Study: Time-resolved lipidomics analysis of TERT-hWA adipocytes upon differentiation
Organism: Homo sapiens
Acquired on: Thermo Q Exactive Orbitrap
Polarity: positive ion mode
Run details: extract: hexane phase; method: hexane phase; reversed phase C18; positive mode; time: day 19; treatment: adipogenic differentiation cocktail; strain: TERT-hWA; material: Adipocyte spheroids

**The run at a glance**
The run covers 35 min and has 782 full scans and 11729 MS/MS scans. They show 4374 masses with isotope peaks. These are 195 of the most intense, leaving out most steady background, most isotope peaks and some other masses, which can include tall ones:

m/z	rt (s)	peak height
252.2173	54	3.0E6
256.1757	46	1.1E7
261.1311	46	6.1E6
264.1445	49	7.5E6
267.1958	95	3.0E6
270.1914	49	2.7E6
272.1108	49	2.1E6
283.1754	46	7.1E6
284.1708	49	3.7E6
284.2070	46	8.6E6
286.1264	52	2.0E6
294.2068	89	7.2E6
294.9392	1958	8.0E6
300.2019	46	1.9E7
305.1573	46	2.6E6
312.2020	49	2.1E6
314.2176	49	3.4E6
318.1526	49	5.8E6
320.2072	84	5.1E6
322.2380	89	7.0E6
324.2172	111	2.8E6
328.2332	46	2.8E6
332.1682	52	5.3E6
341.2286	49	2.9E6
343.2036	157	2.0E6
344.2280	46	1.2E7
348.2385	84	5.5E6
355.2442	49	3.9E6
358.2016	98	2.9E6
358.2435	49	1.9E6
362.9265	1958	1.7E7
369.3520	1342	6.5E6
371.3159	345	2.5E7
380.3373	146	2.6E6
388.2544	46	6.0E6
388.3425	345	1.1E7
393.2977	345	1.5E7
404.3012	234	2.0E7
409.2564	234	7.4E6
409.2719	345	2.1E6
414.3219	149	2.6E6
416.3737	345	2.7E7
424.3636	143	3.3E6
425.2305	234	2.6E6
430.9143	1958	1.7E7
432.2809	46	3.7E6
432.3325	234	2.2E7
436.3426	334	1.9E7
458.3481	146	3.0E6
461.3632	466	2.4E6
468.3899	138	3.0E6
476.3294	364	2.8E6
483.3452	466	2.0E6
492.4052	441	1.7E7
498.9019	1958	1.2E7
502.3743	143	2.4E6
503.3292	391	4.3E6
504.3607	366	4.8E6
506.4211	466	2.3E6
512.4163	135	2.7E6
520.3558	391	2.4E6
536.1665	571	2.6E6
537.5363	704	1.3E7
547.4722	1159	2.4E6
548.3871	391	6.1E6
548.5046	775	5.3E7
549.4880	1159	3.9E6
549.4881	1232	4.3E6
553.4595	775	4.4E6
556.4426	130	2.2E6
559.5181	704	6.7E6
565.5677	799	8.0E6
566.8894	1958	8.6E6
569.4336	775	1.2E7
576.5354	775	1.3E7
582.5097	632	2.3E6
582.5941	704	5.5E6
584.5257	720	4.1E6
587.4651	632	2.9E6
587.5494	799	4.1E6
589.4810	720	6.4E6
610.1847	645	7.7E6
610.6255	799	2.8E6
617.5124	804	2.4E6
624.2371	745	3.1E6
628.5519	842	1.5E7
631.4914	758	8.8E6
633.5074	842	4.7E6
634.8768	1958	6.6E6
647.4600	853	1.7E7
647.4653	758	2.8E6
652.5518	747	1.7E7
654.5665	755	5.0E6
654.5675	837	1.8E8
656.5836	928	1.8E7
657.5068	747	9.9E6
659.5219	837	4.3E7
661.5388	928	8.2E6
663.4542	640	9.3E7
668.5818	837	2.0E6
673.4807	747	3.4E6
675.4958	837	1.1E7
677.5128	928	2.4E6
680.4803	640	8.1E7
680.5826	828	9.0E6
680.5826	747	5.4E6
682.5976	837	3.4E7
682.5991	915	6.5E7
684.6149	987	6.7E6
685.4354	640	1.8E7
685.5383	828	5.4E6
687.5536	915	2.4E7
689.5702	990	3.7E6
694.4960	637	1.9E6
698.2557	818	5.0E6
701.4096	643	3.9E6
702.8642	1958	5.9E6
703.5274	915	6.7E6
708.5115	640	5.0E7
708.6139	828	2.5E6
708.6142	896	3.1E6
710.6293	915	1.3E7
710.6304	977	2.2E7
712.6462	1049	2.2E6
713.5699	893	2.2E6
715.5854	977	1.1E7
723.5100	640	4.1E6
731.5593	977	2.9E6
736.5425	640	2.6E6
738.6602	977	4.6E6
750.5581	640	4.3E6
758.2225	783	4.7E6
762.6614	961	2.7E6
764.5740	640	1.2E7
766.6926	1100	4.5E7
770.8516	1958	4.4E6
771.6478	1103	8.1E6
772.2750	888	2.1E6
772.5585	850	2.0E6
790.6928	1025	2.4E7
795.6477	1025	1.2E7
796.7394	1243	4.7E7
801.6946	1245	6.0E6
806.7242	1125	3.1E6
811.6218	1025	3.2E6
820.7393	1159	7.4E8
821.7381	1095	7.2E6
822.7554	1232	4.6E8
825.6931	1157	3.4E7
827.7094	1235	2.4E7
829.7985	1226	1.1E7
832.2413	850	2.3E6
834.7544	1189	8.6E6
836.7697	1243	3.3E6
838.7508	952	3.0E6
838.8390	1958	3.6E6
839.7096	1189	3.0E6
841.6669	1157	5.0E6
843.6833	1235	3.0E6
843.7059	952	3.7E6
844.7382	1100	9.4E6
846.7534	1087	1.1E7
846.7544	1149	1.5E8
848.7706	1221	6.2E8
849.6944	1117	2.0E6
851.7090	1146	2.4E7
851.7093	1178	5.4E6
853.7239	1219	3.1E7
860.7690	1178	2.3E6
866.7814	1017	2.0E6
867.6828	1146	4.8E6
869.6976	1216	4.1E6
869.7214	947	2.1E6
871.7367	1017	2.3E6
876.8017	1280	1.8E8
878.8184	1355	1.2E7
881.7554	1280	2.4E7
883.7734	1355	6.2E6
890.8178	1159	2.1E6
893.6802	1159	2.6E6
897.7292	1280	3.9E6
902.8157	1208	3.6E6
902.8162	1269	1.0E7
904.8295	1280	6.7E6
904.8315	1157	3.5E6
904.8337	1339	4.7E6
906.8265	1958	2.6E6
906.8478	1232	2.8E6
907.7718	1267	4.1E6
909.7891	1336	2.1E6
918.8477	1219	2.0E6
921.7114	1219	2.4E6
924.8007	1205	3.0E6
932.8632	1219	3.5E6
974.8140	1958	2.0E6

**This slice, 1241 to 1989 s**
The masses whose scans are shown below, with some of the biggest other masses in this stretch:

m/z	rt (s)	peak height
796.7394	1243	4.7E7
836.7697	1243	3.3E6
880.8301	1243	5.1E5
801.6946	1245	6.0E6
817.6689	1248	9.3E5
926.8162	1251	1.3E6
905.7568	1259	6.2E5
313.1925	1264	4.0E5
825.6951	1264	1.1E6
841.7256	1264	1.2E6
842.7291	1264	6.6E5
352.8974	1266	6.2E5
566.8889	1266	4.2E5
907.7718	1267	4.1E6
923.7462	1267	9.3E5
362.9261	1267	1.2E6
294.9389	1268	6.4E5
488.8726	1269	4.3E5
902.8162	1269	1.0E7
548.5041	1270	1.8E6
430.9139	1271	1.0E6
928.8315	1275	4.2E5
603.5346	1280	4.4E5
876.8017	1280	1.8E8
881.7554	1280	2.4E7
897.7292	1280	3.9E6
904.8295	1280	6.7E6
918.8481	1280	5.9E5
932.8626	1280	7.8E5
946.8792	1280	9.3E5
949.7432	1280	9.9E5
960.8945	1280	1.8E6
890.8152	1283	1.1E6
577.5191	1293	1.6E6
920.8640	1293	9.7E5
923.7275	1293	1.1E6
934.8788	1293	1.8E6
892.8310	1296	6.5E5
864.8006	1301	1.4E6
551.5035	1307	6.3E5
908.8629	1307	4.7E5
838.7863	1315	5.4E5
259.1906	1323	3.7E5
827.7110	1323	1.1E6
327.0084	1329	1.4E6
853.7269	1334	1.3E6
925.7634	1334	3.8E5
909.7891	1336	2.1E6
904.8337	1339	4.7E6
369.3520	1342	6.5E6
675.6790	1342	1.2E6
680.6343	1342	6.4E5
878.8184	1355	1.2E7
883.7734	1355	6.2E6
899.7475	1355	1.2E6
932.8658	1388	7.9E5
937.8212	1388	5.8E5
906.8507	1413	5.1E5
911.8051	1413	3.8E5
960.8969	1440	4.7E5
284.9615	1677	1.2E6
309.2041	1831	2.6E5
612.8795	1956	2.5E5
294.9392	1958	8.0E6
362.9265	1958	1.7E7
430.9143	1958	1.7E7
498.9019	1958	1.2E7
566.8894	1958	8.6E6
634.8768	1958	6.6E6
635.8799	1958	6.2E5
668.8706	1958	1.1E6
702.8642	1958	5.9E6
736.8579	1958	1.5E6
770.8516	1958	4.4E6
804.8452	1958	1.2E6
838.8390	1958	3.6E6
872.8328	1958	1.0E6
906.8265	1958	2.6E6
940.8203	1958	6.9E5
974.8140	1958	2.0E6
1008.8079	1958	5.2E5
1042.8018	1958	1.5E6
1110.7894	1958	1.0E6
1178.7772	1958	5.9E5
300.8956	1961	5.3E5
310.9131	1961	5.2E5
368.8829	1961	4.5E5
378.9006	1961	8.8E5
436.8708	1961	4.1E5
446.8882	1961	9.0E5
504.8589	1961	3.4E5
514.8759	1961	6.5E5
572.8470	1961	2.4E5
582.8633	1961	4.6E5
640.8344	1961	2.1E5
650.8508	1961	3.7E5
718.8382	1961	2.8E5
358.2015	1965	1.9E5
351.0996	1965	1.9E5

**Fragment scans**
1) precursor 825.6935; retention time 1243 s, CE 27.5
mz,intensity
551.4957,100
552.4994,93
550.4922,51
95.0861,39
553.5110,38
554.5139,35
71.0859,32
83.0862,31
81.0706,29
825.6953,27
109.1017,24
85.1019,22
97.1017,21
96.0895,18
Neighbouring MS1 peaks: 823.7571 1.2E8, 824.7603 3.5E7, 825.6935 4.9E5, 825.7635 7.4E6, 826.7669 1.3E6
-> The ion is C51H94NaO6+. This scan alone may not settle the call. The spectrum may be mixed.

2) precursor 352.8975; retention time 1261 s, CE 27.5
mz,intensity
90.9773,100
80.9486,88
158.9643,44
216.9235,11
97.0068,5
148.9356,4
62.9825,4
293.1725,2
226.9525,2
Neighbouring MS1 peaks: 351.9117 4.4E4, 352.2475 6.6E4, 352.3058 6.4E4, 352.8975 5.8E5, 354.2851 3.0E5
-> Likely inorganic or metal-containing ion.

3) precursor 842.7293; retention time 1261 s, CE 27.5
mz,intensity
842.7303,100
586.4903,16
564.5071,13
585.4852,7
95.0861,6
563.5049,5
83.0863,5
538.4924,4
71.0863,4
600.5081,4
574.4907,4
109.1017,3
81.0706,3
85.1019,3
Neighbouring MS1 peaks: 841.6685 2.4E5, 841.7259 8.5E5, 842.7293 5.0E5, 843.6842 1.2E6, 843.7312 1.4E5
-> The ion is C52H98NaO6+. The selected precursor is its M+1 isotope peak.

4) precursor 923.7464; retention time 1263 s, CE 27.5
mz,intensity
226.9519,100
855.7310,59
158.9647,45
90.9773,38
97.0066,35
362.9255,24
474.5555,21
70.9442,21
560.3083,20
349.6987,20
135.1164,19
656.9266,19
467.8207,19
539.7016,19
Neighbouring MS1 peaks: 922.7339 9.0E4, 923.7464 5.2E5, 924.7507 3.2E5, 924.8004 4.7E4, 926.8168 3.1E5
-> The ion is C57H104KO6+. This ion alone may not settle the call. Some main peaks are unassigned, so the spectrum may be mixed.

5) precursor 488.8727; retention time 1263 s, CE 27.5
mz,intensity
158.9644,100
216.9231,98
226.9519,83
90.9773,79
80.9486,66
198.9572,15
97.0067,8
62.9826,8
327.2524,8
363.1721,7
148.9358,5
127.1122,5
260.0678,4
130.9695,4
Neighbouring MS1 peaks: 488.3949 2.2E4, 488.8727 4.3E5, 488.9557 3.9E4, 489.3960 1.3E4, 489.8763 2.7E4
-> Likely inorganic or metal-containing ion.

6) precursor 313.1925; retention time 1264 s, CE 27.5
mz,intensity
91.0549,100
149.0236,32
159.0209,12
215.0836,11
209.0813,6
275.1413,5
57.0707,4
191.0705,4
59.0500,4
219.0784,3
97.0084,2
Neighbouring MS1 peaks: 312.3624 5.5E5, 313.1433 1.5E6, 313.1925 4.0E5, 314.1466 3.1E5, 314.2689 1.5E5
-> Fragments with one fitting formula: 91.0549 C7H7+. Possible markers: 91.0549 (benzyl or tropylium). Tentative formulas, best first: C17H30O3P+ 0.13. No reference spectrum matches. The spectrum may be mixed.

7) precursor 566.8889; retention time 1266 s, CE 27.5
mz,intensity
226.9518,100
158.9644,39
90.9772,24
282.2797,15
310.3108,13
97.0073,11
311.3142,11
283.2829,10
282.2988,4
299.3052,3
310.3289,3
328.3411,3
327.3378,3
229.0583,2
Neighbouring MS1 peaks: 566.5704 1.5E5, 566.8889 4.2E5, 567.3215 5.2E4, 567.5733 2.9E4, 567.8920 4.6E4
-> Likely salt cluster ion.

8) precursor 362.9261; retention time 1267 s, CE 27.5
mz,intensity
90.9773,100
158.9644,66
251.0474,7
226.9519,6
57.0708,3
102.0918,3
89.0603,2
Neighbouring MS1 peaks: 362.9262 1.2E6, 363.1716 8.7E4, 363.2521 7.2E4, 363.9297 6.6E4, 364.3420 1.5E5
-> Likely salt cluster ion.

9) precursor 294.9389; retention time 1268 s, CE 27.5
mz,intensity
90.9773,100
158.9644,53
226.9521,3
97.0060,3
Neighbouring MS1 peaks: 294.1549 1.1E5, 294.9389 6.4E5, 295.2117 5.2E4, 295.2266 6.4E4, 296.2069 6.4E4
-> Likely salt cluster ion.

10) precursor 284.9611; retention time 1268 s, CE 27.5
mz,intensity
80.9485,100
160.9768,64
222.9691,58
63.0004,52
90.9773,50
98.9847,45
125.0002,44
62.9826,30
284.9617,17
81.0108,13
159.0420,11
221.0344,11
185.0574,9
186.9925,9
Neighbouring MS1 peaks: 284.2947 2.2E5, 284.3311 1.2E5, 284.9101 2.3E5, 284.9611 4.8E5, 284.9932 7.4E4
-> Tris(2-chloroethyl) phosphate, O=P(OCCCl)(OCCCl)OCCCl; C6H12Cl3O4P, [M+H]+. No standard was run. The spectrum may be mixed.

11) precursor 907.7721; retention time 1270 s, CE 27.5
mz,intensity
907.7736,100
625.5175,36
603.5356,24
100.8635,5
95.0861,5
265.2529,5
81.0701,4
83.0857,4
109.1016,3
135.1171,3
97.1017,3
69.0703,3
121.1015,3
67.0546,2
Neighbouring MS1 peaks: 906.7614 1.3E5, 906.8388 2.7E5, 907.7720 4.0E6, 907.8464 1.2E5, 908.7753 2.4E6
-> Comes out with scan 4, and together they fit one molecule, C57H104O6, as [M+K]+ there and [M+Na]+ here. [M+Na]+ of C57H104O6. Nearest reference: TG 54:3; the fit is partial.
Peak formulas, by exact mass:
- m/z 907.7736 precursor
- m/z 625.5175 C39H70NaO4+
- m/z 265.2529 C18H33O+
- m/z 135.1171 C10H15+
- m/z 121.1015 C9H13+
- m/z 109.1016 C8H13+
- m/z 97.1017 C7H13+
- m/z 95.0861 C7H11+
- m/z 83.0857 C6H11+
- m/z 81.0701 C6H9+
- m/z 69.0703 C5H9+

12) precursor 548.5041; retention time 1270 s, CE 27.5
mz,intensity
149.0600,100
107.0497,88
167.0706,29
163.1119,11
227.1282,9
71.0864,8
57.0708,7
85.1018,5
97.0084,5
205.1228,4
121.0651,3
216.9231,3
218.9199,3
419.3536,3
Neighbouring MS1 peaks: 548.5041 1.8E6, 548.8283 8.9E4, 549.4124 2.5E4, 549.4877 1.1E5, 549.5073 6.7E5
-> Likely Irganox 1076, CCCCCCCCCCCCCCCCCCOC(=O)CCc1cc(C(C)(C)C)c(O)c(C(C)(C)C)c1 or a close isomer (C35H62O3, [M+NH4]+).
Peak formulas, by exact mass:
- m/z 167.0706 C9H11O3+
- m/z 163.1119 C11H15O+
- m/z 149.0600 C9H9O2+
- m/z 107.0497 C7H7O+
- m/z 85.1018 C6H13+
- m/z 71.0864 C5H11+
- m/z 57.0708 C4H9+

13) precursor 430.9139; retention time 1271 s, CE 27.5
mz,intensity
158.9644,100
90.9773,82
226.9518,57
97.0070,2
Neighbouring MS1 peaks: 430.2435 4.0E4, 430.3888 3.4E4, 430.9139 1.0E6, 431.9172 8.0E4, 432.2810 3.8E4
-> Likely salt cluster ion.

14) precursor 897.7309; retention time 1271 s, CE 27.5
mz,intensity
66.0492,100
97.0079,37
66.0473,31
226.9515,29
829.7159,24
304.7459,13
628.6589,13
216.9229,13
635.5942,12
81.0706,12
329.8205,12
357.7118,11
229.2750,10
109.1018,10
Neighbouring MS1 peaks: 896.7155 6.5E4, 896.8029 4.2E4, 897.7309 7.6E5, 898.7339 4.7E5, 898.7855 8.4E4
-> The ion is C55H102KO6+. This ion alone may not settle the call. Some main peaks are unassigned, so the spectrum may be mixed.

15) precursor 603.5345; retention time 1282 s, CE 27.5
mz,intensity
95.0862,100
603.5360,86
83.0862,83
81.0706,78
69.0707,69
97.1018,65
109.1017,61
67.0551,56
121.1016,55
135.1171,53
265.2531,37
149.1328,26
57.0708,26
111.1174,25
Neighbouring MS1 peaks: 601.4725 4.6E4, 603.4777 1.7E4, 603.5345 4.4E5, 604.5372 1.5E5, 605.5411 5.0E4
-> The ion is C39H71O4+. Likely class: Glycerolipids.
Peak formulas, by exact mass:
- m/z 603.5360 precursor
- m/z 265.2531 C18H33O+
- m/z 149.1328 C11H17+
- m/z 135.1171 C10H15+
- m/z 121.1016 C9H13+
- m/z 111.1174 C8H15+
- m/z 109.1017 C8H13+
- m/z 97.1018 C7H13+
- m/z 95.0862 C7H11+
- m/z 83.0862 C6H11+
- m/z 81.0706 C6H9+
- m/z 69.0707 C5H9+
- m/z 67.0551 C5H7+
- m/z 57.0708 C4H9+

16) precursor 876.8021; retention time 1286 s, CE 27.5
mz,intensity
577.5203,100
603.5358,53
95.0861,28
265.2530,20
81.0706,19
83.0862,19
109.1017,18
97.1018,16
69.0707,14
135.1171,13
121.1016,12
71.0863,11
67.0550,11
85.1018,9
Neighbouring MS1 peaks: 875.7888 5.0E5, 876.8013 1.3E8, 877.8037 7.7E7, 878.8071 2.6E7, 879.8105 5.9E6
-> This mass peaks at the same time as that of scan 14, and together they fit one molecule, C55H102O6, as [M+K]+ there and [M+NH4]+ here. Level 3: TG 52:2 | C55H102O6 | [M+NH4]+.
Peak formulas, by exact mass:
- m/z 603.5358 C39H71O4+
- m/z 577.5203 C37H69O4+
- m/z 265.2530 C18H33O+
- m/z 135.1171 C10H15+
- m/z 121.1016 C9H13+
- m/z 109.1017 C8H13+
- m/z 97.1018 C7H13+
- m/z 95.0861 C7H11+
- m/z 85.1018 C6H13+
- m/z 83.0862 C6H11+
- m/z 81.0706 C6H9+
- m/z 71.0863 C5H11+
- m/z 69.0707 C5H9+
- m/z 67.0550 C5H7+

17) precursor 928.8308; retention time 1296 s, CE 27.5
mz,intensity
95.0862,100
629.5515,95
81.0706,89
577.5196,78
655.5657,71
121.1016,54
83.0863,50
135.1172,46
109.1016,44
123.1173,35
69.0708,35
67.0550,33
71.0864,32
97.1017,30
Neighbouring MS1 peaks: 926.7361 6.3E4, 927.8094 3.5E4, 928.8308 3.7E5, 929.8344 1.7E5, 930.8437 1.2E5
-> C59H110NO6+; most likely C59H106O6 as [M+NH4]+. No structure assigned.
Peak formulas, by exact mass:
- m/z 629.5515 C41H73O4+
- m/z 577.5196 C37H69O4+
- m/z 135.1172 C10H15+
- m/z 123.1173 C9H15+
- m/z 121.1016 C9H13+
- m/z 109.1016 C8H13+
- m/z 97.1017 C7H13+
- m/z 95.0862 C7H11+
- m/z 83.0863 C6H11+
- m/z 81.0706 C6H9+
- m/z 71.0864 C5H11+
- m/z 69.0708 C5H9+
- m/z 67.0550 C5H7+

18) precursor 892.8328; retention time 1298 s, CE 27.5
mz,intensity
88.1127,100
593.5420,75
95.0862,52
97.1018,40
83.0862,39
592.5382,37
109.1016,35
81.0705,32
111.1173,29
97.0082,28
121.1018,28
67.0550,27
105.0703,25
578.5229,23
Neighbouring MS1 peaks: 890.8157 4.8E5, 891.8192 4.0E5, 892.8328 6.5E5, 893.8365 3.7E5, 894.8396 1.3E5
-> The ion is C56H110NO6+.
Peak formulas, by exact mass:
- m/z 121.1018 C9H13+
- m/z 111.1173 C8H15+
- m/z 109.1016 C8H13+
- m/z 105.0703 C8H9+
- m/z 97.1018 C7H13+
- m/z 95.0862 C7H11+
- m/z 83.0862 C6H11+
- m/z 81.0705 C6H9+
- m/z 67.0550 C5H7+

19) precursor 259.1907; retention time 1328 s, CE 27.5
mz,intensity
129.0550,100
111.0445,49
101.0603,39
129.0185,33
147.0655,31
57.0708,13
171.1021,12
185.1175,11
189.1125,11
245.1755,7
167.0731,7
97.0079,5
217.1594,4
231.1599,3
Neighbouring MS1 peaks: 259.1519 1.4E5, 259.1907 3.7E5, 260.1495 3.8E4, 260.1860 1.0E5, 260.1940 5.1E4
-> C14H27O4+; most likely C14H26O4 as [M+H]+. No structure assigned.
Peak formulas, by exact mass:
- m/z 245.1755 C13H25O4+ loss of CH2
- m/z 189.1125 C9H17O4+ loss of C5H10
- m/z 185.1175 C10H17O3+ loss of C4H10O
- m/z 171.1021 C9H15O3+ loss of C5H12O
- m/z 147.0655 C6H11O4+ loss of C8H16
- m/z 129.0550 C6H9O3+ loss of C8H18O
- m/z 111.0445 C6H7O2+
- m/z 101.0603 C5H9O2+ loss of C9H18O2
- m/z 57.0708 C4H9+

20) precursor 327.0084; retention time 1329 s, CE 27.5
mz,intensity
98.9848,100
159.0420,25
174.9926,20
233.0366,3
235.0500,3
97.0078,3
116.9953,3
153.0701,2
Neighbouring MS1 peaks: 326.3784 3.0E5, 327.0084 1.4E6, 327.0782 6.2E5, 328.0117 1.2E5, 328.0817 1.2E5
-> Ion formula probably C9H19Cl3O4P+.

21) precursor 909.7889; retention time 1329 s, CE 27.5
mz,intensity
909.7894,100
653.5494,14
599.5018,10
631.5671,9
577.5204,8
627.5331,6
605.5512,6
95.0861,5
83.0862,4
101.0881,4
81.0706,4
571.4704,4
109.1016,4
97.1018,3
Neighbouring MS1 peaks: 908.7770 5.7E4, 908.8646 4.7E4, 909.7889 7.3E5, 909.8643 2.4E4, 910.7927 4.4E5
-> C57H106NaO6+; most likely C57H106O6 as [M+Na]+. No structure assigned. Likely class: Glycerolipids.
Peak formulas, by exact mass:
- m/z 909.7894 precursor
- m/z 653.5494 C41H74NaO4+
- m/z 627.5331 C39H72NaO4+
- m/z 599.5018 C37H68NaO4+
- m/z 571.4704 C35H64NaO4+
- m/z 109.1016 C8H13+
- m/z 97.1018 C7H13+
- m/z 95.0861 C7H11+
- m/z 83.0862 C6H11+
- m/z 81.0706 C6H9+

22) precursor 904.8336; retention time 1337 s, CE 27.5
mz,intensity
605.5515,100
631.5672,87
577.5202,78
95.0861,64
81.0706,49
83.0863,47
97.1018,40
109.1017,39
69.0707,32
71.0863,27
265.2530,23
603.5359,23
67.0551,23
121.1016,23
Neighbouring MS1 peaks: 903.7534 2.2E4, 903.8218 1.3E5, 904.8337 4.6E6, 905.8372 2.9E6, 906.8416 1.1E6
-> Comes out with scan 21, and the two masses fit one molecule, C57H106O6, as [M+Na]+ there and [M+NH4]+ here. Lipid: TG 54:2 (C57H106O6, [M+NH4]+).
Peak formulas, by exact mass:
- m/z 631.5672 C41H75O4+
- m/z 605.5515 C39H73O4+
- m/z 603.5359 C39H71O4+
- m/z 577.5202 C37H69O4+
- m/z 265.2530 C18H33O+
- m/z 121.1016 C9H13+
- m/z 109.1017 C8H13+
- m/z 97.1018 C7H13+
- m/z 95.0861 C7H11+
- m/z 83.0863 C6H11+
- m/z 81.0706 C6H9+
- m/z 71.0863 C5H11+
- m/z 69.0707 C5H9+
- m/z 67.0551 C5H7+

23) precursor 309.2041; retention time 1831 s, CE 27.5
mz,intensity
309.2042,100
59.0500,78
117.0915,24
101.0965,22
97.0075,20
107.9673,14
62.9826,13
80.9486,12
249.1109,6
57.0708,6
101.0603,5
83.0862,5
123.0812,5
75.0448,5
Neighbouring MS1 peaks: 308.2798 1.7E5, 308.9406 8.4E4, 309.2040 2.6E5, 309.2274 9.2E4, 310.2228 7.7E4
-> Likely 2,2,4-Trimethyl-1,3-pentadienol diisobutyrate, CC(C)C(=O)OCC(C)(C)C(OC(=O)C(C)C)C(C)C (C16H30O4, [M+Na]+). This ion alone may not settle the call. The spectrum may be mixed.
Peak formulas, by exact mass:
- m/z 309.2042 precursor
- m/z 123.0812 C8H11O+
- m/z 117.0915 C6H13O2+ loss of C10H17NaO2
- m/z 101.0965 C6H13O+
- m/z 101.0603 C5H9O2+
- m/z 83.0862 C6H11+
- m/z 75.0448 C3H7O2+
- m/z 59.0500 C3H7O+
- m/z 57.0708 C4H9+

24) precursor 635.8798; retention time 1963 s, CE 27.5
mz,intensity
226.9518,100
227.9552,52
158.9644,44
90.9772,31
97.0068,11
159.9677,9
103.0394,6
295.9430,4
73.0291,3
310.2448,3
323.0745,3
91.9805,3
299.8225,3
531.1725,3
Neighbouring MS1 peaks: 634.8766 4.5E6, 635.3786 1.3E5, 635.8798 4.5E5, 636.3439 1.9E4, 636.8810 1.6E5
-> Likely inorganic or metal-containing ion.

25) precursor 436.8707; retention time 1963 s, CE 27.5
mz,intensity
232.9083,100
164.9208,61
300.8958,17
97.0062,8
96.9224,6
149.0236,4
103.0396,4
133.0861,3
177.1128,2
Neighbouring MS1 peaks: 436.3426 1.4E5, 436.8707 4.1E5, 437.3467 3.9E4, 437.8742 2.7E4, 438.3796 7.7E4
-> Likely inorganic or metal-containing ion.

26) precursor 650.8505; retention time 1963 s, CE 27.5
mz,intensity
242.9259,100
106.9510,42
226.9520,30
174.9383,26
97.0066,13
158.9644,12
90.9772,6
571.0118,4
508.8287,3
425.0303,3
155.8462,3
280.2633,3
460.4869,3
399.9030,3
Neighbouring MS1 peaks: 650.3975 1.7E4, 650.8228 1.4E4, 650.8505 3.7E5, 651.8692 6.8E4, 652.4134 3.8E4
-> Likely inorganic or metal-containing ion.

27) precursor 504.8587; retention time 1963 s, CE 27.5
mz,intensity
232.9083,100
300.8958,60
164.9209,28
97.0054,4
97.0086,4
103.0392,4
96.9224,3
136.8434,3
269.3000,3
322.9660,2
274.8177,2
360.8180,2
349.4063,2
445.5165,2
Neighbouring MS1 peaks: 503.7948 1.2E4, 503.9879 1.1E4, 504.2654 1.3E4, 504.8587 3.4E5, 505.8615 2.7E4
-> Likely inorganic or metal-containing ion.

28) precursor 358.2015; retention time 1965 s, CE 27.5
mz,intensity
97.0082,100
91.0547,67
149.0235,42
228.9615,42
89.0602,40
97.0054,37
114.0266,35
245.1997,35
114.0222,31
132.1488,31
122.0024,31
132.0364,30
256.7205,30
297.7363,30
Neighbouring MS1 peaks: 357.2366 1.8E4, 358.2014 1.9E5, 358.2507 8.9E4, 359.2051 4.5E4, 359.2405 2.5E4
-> Ion formula probably C21H28NO4+. This scan alone may not settle the call. Some main peaks are unassigned, so the spectrum may be mixed.

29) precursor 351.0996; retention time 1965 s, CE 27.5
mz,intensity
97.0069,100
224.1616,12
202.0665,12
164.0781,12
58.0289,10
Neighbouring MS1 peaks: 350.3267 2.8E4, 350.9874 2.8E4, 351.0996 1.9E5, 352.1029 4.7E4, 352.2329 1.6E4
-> The ion is C19H20KO4+. This ion alone may not settle the call. Some main peaks are unassigned, so the spectrum may be mixed.

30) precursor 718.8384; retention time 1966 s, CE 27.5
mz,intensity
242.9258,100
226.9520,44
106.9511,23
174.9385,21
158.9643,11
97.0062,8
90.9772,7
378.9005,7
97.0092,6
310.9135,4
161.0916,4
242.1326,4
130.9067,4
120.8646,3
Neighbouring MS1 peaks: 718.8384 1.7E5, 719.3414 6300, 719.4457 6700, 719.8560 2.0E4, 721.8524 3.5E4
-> Probably not a sample metabolite as such: salt cluster ion, C10H10O20Na10K+.

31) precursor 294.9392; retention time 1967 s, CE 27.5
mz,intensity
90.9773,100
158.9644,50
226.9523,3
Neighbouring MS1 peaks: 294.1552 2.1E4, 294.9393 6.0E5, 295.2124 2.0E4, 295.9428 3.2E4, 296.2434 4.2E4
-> Likely salt cluster ion.

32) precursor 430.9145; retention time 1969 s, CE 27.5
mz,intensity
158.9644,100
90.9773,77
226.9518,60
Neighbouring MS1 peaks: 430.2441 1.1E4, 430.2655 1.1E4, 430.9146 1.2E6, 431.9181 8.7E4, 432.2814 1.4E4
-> Likely salt cluster ion.

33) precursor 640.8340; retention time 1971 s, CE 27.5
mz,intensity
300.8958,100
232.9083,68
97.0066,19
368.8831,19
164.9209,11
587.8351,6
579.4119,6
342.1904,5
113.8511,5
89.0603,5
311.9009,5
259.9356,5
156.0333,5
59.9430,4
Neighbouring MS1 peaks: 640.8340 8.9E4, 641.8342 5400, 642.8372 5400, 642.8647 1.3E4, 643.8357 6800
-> Likely inorganic or metal-containing ion.

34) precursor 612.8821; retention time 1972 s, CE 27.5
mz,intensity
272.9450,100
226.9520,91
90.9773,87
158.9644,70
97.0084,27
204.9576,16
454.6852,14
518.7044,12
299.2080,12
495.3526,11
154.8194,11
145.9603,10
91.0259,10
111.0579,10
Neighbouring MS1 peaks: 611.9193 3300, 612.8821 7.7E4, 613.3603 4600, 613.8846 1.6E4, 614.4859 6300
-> Likely inorganic or metal-containing ion.

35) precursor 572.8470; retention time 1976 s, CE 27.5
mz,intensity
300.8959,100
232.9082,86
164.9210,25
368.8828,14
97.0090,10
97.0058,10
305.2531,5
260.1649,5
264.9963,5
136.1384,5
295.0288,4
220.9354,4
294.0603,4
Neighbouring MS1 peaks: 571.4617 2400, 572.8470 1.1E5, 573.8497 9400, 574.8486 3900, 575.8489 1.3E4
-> Likely inorganic or metal-containing ion.

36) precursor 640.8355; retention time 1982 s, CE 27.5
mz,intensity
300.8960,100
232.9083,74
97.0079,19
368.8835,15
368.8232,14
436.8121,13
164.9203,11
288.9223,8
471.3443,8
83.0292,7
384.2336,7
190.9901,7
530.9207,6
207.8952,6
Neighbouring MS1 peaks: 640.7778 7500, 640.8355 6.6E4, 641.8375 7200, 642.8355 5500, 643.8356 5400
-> Likely inorganic or metal-containing ion.

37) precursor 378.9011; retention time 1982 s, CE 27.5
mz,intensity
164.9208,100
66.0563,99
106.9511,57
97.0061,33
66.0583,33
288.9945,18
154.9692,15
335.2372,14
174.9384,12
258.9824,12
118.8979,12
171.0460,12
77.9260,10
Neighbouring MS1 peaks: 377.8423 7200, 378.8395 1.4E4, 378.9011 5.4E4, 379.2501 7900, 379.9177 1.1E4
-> Likely inorganic or metal-containing ion.

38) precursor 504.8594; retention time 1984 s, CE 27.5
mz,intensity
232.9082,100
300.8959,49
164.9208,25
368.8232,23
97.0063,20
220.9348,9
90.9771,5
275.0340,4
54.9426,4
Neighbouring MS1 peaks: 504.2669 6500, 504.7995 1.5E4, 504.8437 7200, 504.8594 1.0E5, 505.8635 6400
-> Likely inorganic or metal-containing ion.

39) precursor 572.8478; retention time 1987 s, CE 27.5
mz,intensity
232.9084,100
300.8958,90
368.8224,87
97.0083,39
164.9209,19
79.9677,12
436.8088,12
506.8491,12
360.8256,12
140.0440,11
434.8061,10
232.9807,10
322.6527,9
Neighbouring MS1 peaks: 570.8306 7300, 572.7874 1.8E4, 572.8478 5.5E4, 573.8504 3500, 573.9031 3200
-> Likely inorganic or metal-containing ion.

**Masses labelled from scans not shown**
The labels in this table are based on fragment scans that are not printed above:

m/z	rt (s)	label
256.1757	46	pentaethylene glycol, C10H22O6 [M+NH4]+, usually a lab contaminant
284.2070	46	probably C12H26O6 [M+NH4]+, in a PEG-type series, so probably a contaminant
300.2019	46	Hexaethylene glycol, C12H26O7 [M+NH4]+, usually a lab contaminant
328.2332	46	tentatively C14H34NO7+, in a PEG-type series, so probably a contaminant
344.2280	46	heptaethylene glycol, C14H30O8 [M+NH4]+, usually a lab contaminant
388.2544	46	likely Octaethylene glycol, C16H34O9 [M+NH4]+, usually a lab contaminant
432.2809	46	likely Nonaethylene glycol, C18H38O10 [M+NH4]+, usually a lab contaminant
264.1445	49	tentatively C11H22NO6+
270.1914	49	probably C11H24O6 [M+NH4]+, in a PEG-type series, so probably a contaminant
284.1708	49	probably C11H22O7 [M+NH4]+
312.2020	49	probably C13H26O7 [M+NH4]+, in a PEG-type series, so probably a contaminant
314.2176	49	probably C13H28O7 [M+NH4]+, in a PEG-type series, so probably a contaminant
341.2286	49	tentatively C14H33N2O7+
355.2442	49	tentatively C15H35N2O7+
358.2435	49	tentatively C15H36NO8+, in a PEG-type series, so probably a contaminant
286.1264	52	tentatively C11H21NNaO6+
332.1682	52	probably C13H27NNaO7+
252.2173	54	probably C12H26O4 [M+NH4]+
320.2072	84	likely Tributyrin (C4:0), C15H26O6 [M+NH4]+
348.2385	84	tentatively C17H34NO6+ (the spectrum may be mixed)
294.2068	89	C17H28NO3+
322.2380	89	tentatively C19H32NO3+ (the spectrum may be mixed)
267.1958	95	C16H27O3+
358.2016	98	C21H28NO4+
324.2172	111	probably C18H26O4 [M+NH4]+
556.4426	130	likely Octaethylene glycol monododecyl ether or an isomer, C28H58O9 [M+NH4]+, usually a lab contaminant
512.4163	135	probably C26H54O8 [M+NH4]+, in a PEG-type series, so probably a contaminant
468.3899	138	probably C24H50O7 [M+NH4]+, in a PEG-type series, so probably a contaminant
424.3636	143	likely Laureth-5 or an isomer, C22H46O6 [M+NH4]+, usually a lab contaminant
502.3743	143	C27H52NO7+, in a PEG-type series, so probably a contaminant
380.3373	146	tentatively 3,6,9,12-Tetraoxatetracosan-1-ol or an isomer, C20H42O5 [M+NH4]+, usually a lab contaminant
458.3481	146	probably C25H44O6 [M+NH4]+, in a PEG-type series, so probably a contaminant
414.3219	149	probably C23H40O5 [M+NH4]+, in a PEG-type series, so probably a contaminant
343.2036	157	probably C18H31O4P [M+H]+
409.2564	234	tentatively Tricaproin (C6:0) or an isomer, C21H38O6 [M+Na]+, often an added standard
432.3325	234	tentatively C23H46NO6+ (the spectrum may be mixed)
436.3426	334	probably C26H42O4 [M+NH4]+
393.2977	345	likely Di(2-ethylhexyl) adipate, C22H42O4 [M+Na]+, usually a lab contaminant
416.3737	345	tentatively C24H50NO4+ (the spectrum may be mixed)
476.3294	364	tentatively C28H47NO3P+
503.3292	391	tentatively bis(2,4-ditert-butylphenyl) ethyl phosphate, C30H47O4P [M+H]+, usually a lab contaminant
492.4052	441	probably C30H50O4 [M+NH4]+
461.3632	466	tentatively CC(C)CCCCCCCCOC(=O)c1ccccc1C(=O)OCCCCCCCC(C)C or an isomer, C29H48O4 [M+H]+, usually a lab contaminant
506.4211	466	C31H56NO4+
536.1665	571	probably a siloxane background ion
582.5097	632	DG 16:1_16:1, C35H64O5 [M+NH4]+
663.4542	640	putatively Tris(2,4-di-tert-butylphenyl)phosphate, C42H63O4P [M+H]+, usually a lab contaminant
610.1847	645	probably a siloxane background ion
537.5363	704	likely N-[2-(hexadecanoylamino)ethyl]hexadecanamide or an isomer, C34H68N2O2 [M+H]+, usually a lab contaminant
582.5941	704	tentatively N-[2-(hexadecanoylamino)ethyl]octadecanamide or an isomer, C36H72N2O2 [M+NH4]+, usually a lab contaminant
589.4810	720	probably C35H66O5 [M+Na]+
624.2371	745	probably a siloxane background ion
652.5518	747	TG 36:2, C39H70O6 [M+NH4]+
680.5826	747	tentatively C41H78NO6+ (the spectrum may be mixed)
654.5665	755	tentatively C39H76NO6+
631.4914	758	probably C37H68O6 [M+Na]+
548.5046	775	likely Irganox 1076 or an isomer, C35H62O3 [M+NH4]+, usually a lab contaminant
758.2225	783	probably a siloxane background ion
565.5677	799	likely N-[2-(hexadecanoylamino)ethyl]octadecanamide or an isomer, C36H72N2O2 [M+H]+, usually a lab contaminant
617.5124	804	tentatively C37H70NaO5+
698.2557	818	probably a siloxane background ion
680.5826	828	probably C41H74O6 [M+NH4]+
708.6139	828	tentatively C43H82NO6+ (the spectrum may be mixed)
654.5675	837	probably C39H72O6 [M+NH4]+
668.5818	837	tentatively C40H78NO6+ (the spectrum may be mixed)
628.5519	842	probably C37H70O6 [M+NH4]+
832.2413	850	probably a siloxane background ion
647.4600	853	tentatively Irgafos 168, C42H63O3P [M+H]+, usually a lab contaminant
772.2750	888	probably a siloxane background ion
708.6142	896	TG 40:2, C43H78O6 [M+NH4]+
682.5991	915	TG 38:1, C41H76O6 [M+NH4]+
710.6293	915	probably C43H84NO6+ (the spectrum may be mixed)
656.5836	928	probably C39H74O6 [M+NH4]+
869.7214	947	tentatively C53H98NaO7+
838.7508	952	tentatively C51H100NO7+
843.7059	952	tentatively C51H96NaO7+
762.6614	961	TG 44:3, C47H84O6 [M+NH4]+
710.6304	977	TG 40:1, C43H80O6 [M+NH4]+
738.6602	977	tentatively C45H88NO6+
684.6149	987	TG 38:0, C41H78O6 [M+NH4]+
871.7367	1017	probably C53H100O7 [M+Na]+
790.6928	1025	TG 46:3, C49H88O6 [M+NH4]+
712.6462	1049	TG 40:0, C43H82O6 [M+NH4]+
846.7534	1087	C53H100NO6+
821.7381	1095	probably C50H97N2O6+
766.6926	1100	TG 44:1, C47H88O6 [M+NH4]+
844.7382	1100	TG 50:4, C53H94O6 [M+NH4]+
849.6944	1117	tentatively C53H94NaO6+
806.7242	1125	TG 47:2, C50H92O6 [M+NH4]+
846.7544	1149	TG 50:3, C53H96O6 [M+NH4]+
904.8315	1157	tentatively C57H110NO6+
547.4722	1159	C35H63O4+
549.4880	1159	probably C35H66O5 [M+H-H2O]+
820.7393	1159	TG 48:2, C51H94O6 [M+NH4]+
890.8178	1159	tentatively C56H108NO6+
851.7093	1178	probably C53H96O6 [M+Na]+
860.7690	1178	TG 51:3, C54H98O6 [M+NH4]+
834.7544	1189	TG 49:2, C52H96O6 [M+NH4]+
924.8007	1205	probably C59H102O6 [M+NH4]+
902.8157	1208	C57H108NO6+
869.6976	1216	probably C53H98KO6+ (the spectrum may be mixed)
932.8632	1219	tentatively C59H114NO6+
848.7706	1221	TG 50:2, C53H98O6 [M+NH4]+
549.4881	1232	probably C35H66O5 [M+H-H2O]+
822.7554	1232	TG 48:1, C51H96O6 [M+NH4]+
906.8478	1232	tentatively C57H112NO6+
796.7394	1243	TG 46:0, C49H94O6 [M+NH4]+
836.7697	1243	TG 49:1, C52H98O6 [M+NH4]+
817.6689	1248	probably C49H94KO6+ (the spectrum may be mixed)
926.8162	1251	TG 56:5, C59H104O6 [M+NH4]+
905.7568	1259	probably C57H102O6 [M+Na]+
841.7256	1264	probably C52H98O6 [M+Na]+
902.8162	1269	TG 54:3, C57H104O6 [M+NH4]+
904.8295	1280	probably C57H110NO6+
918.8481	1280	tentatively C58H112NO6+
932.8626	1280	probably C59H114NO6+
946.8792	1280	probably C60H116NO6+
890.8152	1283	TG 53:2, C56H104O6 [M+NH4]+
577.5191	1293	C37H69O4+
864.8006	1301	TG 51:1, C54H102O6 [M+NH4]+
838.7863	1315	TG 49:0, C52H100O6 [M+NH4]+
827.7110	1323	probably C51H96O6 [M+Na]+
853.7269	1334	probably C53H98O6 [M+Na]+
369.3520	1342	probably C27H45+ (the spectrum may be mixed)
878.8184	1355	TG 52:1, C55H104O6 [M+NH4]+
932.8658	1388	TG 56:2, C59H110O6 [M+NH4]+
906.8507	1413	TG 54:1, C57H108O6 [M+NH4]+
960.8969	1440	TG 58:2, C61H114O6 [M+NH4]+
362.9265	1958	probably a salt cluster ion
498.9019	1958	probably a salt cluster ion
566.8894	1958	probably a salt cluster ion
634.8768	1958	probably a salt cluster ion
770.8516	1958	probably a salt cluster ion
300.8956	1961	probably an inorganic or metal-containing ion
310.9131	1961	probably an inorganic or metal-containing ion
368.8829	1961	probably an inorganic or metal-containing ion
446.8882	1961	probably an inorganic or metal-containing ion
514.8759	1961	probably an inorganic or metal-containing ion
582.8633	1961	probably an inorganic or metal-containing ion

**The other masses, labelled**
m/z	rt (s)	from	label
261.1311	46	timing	probably [M+Na]+ of the molecule that gives 256.1757 (pentaethylene glycol), usually a lab contaminant
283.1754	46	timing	probably [M+H]+ of the molecule that gives 300.2019 (Hexaethylene glycol), usually a lab contaminant
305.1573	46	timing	probably [M+Na]+ of the molecule that gives 300.2019 (Hexaethylene glycol), usually a lab contaminant
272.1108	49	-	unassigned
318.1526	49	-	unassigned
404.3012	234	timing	probably [M+NH4]+ of the molecule that gives 409.2564 (tentatively Tricaproin (C6:0) or an isomer), often an added standard
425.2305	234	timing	probably [M+K]+ of the molecule that gives 409.2564 (tentatively Tricaproin (C6:0) or an isomer), often an added standard
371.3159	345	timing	probably [M+H]+ of the molecule that gives 393.2977 (likely Di(2-ethylhexyl) adipate), usually a lab contaminant
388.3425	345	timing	probably [M+NH4]+ of the molecule that gives 393.2977 (likely Di(2-ethylhexyl) adipate), usually a lab contaminant
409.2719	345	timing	probably [M+K]+ of the molecule that gives 393.2977 (likely Di(2-ethylhexyl) adipate), usually a lab contaminant
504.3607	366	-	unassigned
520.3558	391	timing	probably [M+NH4]+ of the molecule that gives 503.3292 (tentatively bis(2,4-ditert-butylphenyl) ethyl phosphate), usually a lab contaminant
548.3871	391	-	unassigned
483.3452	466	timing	probably [M+Na]+ of the molecule that gives 461.3632 (C29H48O4), usually a lab contaminant
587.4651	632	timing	probably [M+Na]+ of the molecule that gives 582.5097 (DG 16:1_16:1)
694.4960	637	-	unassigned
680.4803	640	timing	probably [M+NH4]+ of the molecule that gives 663.4542 (putatively Tris(2,4-di-tert-butylphenyl)phosphate), usually a lab contaminant
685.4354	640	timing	probably [M+Na]+ of the molecule that gives 663.4542 (putatively Tris(2,4-di-tert-butylphenyl)phosphate), usually a lab contaminant
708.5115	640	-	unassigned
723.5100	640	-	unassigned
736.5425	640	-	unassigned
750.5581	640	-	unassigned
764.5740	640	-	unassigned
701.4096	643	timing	probably [M+K]+ of the molecule that gives 663.4542 (putatively Tris(2,4-di-tert-butylphenyl)phosphate), usually a lab contaminant
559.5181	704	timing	probably [M+Na]+ of the molecule that gives 537.5363 (likely N-[2-(hexadecanoylamino)ethyl]hexadecanamide or an isomer), usually a lab contaminant
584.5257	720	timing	probably [M+NH4]+ of the molecule that gives 589.4810 (C35H66O5)
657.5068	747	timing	probably [M+Na]+ of the molecule that gives 652.5518 (TG 36:2)
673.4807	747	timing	probably [M+K]+ of the molecule that gives 652.5518 (TG 36:2)
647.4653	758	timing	probably [M+K]+ of the molecule that gives 631.4914 (C37H68O6)
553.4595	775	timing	probably [M+Na]+ of the molecule that gives 548.5046 (likely Irganox 1076 or an isomer), usually a lab contaminant
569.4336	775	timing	probably [M+K]+ of the molecule that gives 548.5046 (likely Irganox 1076 or an isomer), usually a lab contaminant
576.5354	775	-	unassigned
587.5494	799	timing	probably [M+Na]+ of the molecule that gives 565.5677 (likely N-[2-(hexadecanoylamino)ethyl]octadecanamide or an isomer), usually a lab contaminant
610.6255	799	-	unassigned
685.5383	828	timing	probably [M+Na]+ of the molecule that gives 680.5826 (C41H74O6)
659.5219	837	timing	probably [M+Na]+ of the molecule that gives 654.5675 (C39H72O6)
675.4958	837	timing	probably [M+K]+ of the molecule that gives 654.5675 (C39H72O6)
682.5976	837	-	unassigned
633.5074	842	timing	probably [M+Na]+ of the molecule that gives 628.5519 (C37H70O6)
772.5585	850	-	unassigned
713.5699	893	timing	probably [M+Na]+ of the molecule that gives 708.6142 (TG 40:2)
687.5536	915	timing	probably [M+Na]+ of the molecule that gives 682.5991 (TG 38:1)
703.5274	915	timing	probably [M+K]+ of the molecule that gives 682.5991 (TG 38:1)
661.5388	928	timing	probably [M+Na]+ of the molecule that gives 656.5836 (C39H74O6)
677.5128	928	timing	probably [M+K]+ of the molecule that gives 656.5836 (C39H74O6)
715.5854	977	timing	probably [M+Na]+ of the molecule that gives 710.6304 (TG 40:1)
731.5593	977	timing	probably [M+K]+ of the molecule that gives 710.6304 (TG 40:1)
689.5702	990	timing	probably [M+Na]+ of the molecule that gives 684.6149 (TG 38:0)
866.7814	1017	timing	probably [M+NH4]+ of the molecule that gives 871.7367 (C53H100O7)
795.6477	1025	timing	probably [M+Na]+ of the molecule that gives 790.6928 (TG 46:3)
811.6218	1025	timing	probably [M+K]+ of the molecule that gives 790.6928 (TG 46:3)
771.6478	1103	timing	probably [M+Na]+ of the molecule that gives 766.6926 (TG 44:1)
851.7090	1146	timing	probably [M+Na]+ of the molecule that gives 846.7544 (TG 50:3)
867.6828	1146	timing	probably [M+K]+ of the molecule that gives 846.7544 (TG 50:3)
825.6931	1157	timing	probably [M+Na]+ of the molecule that gives 820.7393 (TG 48:2)
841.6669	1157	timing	probably [M+K]+ of the molecule that gives 820.7393 (TG 48:2)
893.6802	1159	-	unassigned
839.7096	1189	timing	probably [M+Na]+ of the molecule that gives 834.7544 (TG 49:2)
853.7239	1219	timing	probably [M+Na]+ of the molecule that gives 848.7706 (TG 50:2)
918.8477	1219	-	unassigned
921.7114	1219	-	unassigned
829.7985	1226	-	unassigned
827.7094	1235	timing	probably [M+Na]+ of the molecule that gives 822.7554 (TG 48:1)
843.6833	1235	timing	probably [M+K]+ of the molecule that gives 822.7554 (TG 48:1)
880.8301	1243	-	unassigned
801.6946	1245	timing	probably [M+Na]+ of the molecule that gives 796.7394 (TG 46:0)
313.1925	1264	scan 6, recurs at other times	unassigned (perhaps background, or a peak's tail)
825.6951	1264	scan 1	probably C51H94NaO6+ (the spectrum may be mixed)
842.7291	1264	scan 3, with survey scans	probably an isotope peak of 841.7256
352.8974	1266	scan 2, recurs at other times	probably an inorganic or metal-containing ion (perhaps background, or a peak's tail)
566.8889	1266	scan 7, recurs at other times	probably a salt cluster ion (perhaps background, or a peak's tail)
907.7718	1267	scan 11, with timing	probably [M+Na]+ of the molecule that gives 902.8162 (TG 54:3)
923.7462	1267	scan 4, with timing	probably [M+K]+ of the molecule that gives 902.8162 (TG 54:3)
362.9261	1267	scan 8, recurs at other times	probably a salt cluster ion (perhaps background, or a peak's tail)
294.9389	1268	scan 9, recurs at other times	probably a salt cluster ion (perhaps background, or a peak's tail)
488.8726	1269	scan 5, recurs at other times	probably an inorganic or metal-containing ion (perhaps background, or a peak's tail)
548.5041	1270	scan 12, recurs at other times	likely Irganox 1076 or an isomer, C35H62O3 [M+NH4]+, usually a lab contaminant (perhaps background, or a peak's tail)
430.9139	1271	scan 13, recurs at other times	probably a salt cluster ion (perhaps background, or a peak's tail)
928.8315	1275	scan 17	probably C59H106O6 [M+NH4]+
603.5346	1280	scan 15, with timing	C39H71O4+, probably an in-source fragment of the molecule that gives 876.8017 (TG 52:2)
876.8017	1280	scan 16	TG 52:2, C55H102O6 [M+NH4]+
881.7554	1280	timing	probably [M+Na]+ of the molecule that gives 876.8017 (TG 52:2)
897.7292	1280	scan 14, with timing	probably [M+K]+ of the molecule that gives 876.8017 (TG 52:2)
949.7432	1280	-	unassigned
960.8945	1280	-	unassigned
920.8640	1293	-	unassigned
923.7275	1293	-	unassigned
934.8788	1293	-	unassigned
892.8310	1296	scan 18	C56H110NO6+
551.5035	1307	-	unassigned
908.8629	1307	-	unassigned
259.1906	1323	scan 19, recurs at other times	probably C14H26O4 [M+H]+ (perhaps background, or a peak's tail)
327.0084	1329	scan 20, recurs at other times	tentatively C9H19Cl3O4P+ (perhaps background, or a peak's tail)
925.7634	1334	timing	probably [M+K]+ of the molecule that gives 904.8337 (TG 54:2)
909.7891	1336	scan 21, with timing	probably [M+Na]+ of the molecule that gives 904.8337 (TG 54:2)
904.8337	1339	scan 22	TG 54:2, C57H106O6 [M+NH4]+
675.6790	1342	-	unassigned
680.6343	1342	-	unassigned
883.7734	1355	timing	probably [M+Na]+ of the molecule that gives 878.8184 (TG 52:1)
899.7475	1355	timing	probably [M+K]+ of the molecule that gives 878.8184 (TG 52:1)
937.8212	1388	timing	probably [M+Na]+ of the molecule that gives 932.8658 (TG 56:2)
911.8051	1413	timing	probably [M+Na]+ of the molecule that gives 906.8507 (TG 54:1)
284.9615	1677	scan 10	likely Tris(2-chloroethyl) phosphate, C6H12Cl3O4P [M+H]+ (the spectrum may be mixed), usually a lab contaminant
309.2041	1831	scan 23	likely 2,2,4-Trimethyl-1,3-pentadienol diisobutyrate, C16H30O4 [M+Na]+ (the spectrum may be mixed), usually a lab contaminant
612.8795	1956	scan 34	probably an inorganic or metal-containing ion
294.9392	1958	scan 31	probably a salt cluster ion
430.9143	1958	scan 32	probably a salt cluster ion
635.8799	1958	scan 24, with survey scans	probably an isotope peak of 634.8768
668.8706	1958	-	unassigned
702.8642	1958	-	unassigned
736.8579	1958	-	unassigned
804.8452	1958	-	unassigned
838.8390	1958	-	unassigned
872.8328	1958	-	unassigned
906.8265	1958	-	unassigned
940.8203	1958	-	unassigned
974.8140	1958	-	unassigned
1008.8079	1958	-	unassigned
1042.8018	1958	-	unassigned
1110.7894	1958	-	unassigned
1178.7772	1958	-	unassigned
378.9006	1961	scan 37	probably an inorganic or metal-containing ion
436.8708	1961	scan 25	probably an inorganic or metal-containing ion
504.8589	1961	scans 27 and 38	probably an inorganic or metal-containing ion
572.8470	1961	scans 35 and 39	probably an inorganic or metal-containing ion
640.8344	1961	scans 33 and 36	probably an inorganic or metal-containing ion
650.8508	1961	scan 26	probably an inorganic or metal-containing ion
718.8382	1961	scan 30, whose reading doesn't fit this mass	unassigned
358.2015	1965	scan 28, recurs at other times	tentatively C21H28NO4+ (the spectrum may be mixed) (perhaps background, or a peak's tail)
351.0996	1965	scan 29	probably C19H20KO4+ (the spectrum may be mixed)

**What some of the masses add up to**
- At 46 s, 3 masses probably come from one molecule, Hexaethylene glycol (C12H26O7), usually a lab contaminant: 300.2019 [M+NH4]+, 283.1754 [M+H]+ and 305.1573 [M+Na]+.
- At 46 s, 2 masses probably come from one molecule, pentaethylene glycol (C10H22O6), usually a lab contaminant: 256.1757 [M+NH4]+ and 261.1311 [M+Na]+.
- At 234 s, 3 masses probably come from one molecule, tentatively Tricaproin (C6:0) or an isomer (C21H38O6), often an added standard: 409.2564 [M+Na]+, 404.3012 [M+NH4]+ and 425.2305 [M+K]+.
- At 345 s, 4 masses probably come from one molecule, likely Di(2-ethylhexyl) adipate (C22H42O4), usually a lab contaminant: 393.2977 [M+Na]+, 371.3159 [M+H]+, 388.3425 [M+NH4]+ and 409.2719 [M+K]+.
- At 391 s, 2 masses probably come from one molecule, tentatively bis(2,4-ditert-butylphenyl) ethyl phosphate (C30H47O4P), usually a lab contaminant: 503.3292 [M+H]+ and 520.3558 [M+NH4]+.
- At 466 s, 2 masses probably come from one molecule, tentatively CC(C)CCCCCCCCOC(=O)c1ccccc1C(=O)OCCCCCCCC(C)C or an isomer (C29H48O4), usually a lab contaminant: 461.3632 [M+H]+ and 483.3452 [M+Na]+.
- At 632 s, 2 masses probably come from one molecule, DG 16:1_16:1 (C35H64O5): 582.5097 [M+NH4]+ and 587.4651 [M+Na]+.
- At 640 s, 4 masses probably come from one molecule, putatively Tris(2,4-di-tert-butylphenyl)phosphate (C42H63O4P), usually a lab contaminant: 663.4542 [M+H]+, 685.4354 [M+Na]+, 680.4803 [M+NH4]+ and 701.4096 [M+K]+.
- At 704 s, 2 masses probably come from one molecule, likely N-[2-(hexadecanoylamino)ethyl]hexadecanamide or an isomer (C34H68N2O2), usually a lab contaminant: 537.5363 [M+H]+ and 559.5181 [M+Na]+.
- At 720 s, 2 masses probably come from one molecule, C35H66O5: 589.4810 [M+Na]+ and 584.5257 [M+NH4]+.
- At 747 s, 3 masses probably come from one molecule, TG 36:2 (C39H70O6): 652.5518 [M+NH4]+, 657.5068 [M+Na]+ and 673.4807 [M+K]+.
- At 758 s, 2 masses probably come from one molecule, C37H68O6: 631.4914 [M+Na]+ and 647.4653 [M+K]+.
- At 775 s, 3 masses probably come from one molecule, likely Irganox 1076 or an isomer (C35H62O3), usually a lab contaminant: 548.5046 [M+NH4]+, 553.4595 [M+Na]+ and 569.4336 [M+K]+.
- At 799 s, 2 masses probably come from one molecule, likely N-[2-(hexadecanoylamino)ethyl]octadecanamide or an isomer (C36H72N2O2), usually a lab contaminant: 565.5677 [M+H]+ and 587.5494 [M+Na]+.
- At 828 s, 2 masses probably come from one molecule, C41H74O6: 680.5826 [M+NH4]+ and 685.5383 [M+Na]+.
- At 837 s, 3 masses probably come from one molecule, C39H72O6: 654.5675 [M+NH4]+, 659.5219 [M+Na]+ and 675.4958 [M+K]+.
- At 842 s, 2 masses probably come from one molecule, C37H70O6: 628.5519 [M+NH4]+ and 633.5074 [M+Na]+.
- At 896 s, 2 masses probably come from one molecule, TG 40:2 (C43H78O6): 708.6142 [M+NH4]+ and 713.5699 [M+Na]+.
- At 915 s, 3 masses probably come from one molecule, TG 38:1 (C41H76O6): 682.5991 [M+NH4]+, 687.5536 [M+Na]+ and 703.5274 [M+K]+.
- At 928 s, 3 masses probably come from one molecule, C39H74O6: 656.5836 [M+NH4]+, 661.5388 [M+Na]+ and 677.5128 [M+K]+.
- At 977 s, 3 masses probably come from one molecule, TG 40:1 (C43H80O6): 710.6304 [M+NH4]+, 715.5854 [M+Na]+ and 731.5593 [M+K]+.
- At 987 s, 2 masses probably come from one molecule, TG 38:0 (C41H78O6): 684.6149 [M+NH4]+ and 689.5702 [M+Na]+.
- At 1017 s, 2 masses probably come from one molecule, C53H100O7: 871.7367 [M+Na]+ and 866.7814 [M+NH4]+.
- At 1025 s, 3 masses probably come from one molecule, TG 46:3 (C49H88O6): 790.6928 [M+NH4]+, 795.6477 [M+Na]+ and 811.6218 [M+K]+.
- At 1100 s, 2 masses probably come from one molecule, TG 44:1 (C47H88O6): 766.6926 [M+NH4]+ and 771.6478 [M+Na]+.
- At 1149 s, 3 masses probably come from one molecule, TG 50:3 (C53H96O6): 846.7544 [M+NH4]+, 851.7090 [M+Na]+ and 867.6828 [M+K]+.
- At 1159 s, 3 masses probably come from one molecule, TG 48:2 (C51H94O6): 820.7393 [M+NH4]+, 825.6931 [M+Na]+ and 841.6669 [M+K]+.
- At 1189 s, 2 masses probably come from one molecule, TG 49:2 (C52H96O6): 834.7544 [M+NH4]+ and 839.7096 [M+Na]+.
- At 1221 s, 2 masses probably come from one molecule, TG 50:2 (C53H98O6): 848.7706 [M+NH4]+ and 853.7239 [M+Na]+.
- At 1232 s, 3 masses probably come from one molecule, TG 48:1 (C51H96O6): 822.7554 [M+NH4]+, 827.7094 [M+Na]+ and 843.6833 [M+K]+.
- At 1243 s, 2 masses probably come from one molecule, TG 46:0 (C49H94O6): 796.7394 [M+NH4]+ and 801.6946 [M+Na]+.
- At 1269 s, 3 masses probably come from one molecule, TG 54:3 (C57H104O6): 902.8162 [M+NH4]+, 907.7718 [M+Na]+ and 923.7462 [M+K]+.
- At 1280 s, 4 masses probably come from one molecule, TG 52:2 (C55H102O6): 876.8017 [M+NH4]+, 881.7554 [M+Na]+, 897.7292 [M+K]+ and 603.5346 fragment.
- At 1339 s, 3 masses probably come from one molecule, TG 54:2 (C57H106O6): 904.8337 [M+NH4]+, 909.7891 [M+Na]+ and 925.7634 [M+K]+.
- At 1355 s, 3 masses probably come from one molecule, TG 52:1 (C55H104O6): 878.8184 [M+NH4]+, 883.7734 [M+Na]+ and 899.7475 [M+K]+.
- At 1388 s, 2 masses probably come from one molecule, TG 56:2 (C59H110O6): 932.8658 [M+NH4]+ and 937.8212 [M+Na]+.
- At 1413 s, 2 masses probably come from one molecule, TG 54:1 (C57H108O6): 906.8507 [M+NH4]+ and 911.8051 [M+Na]+.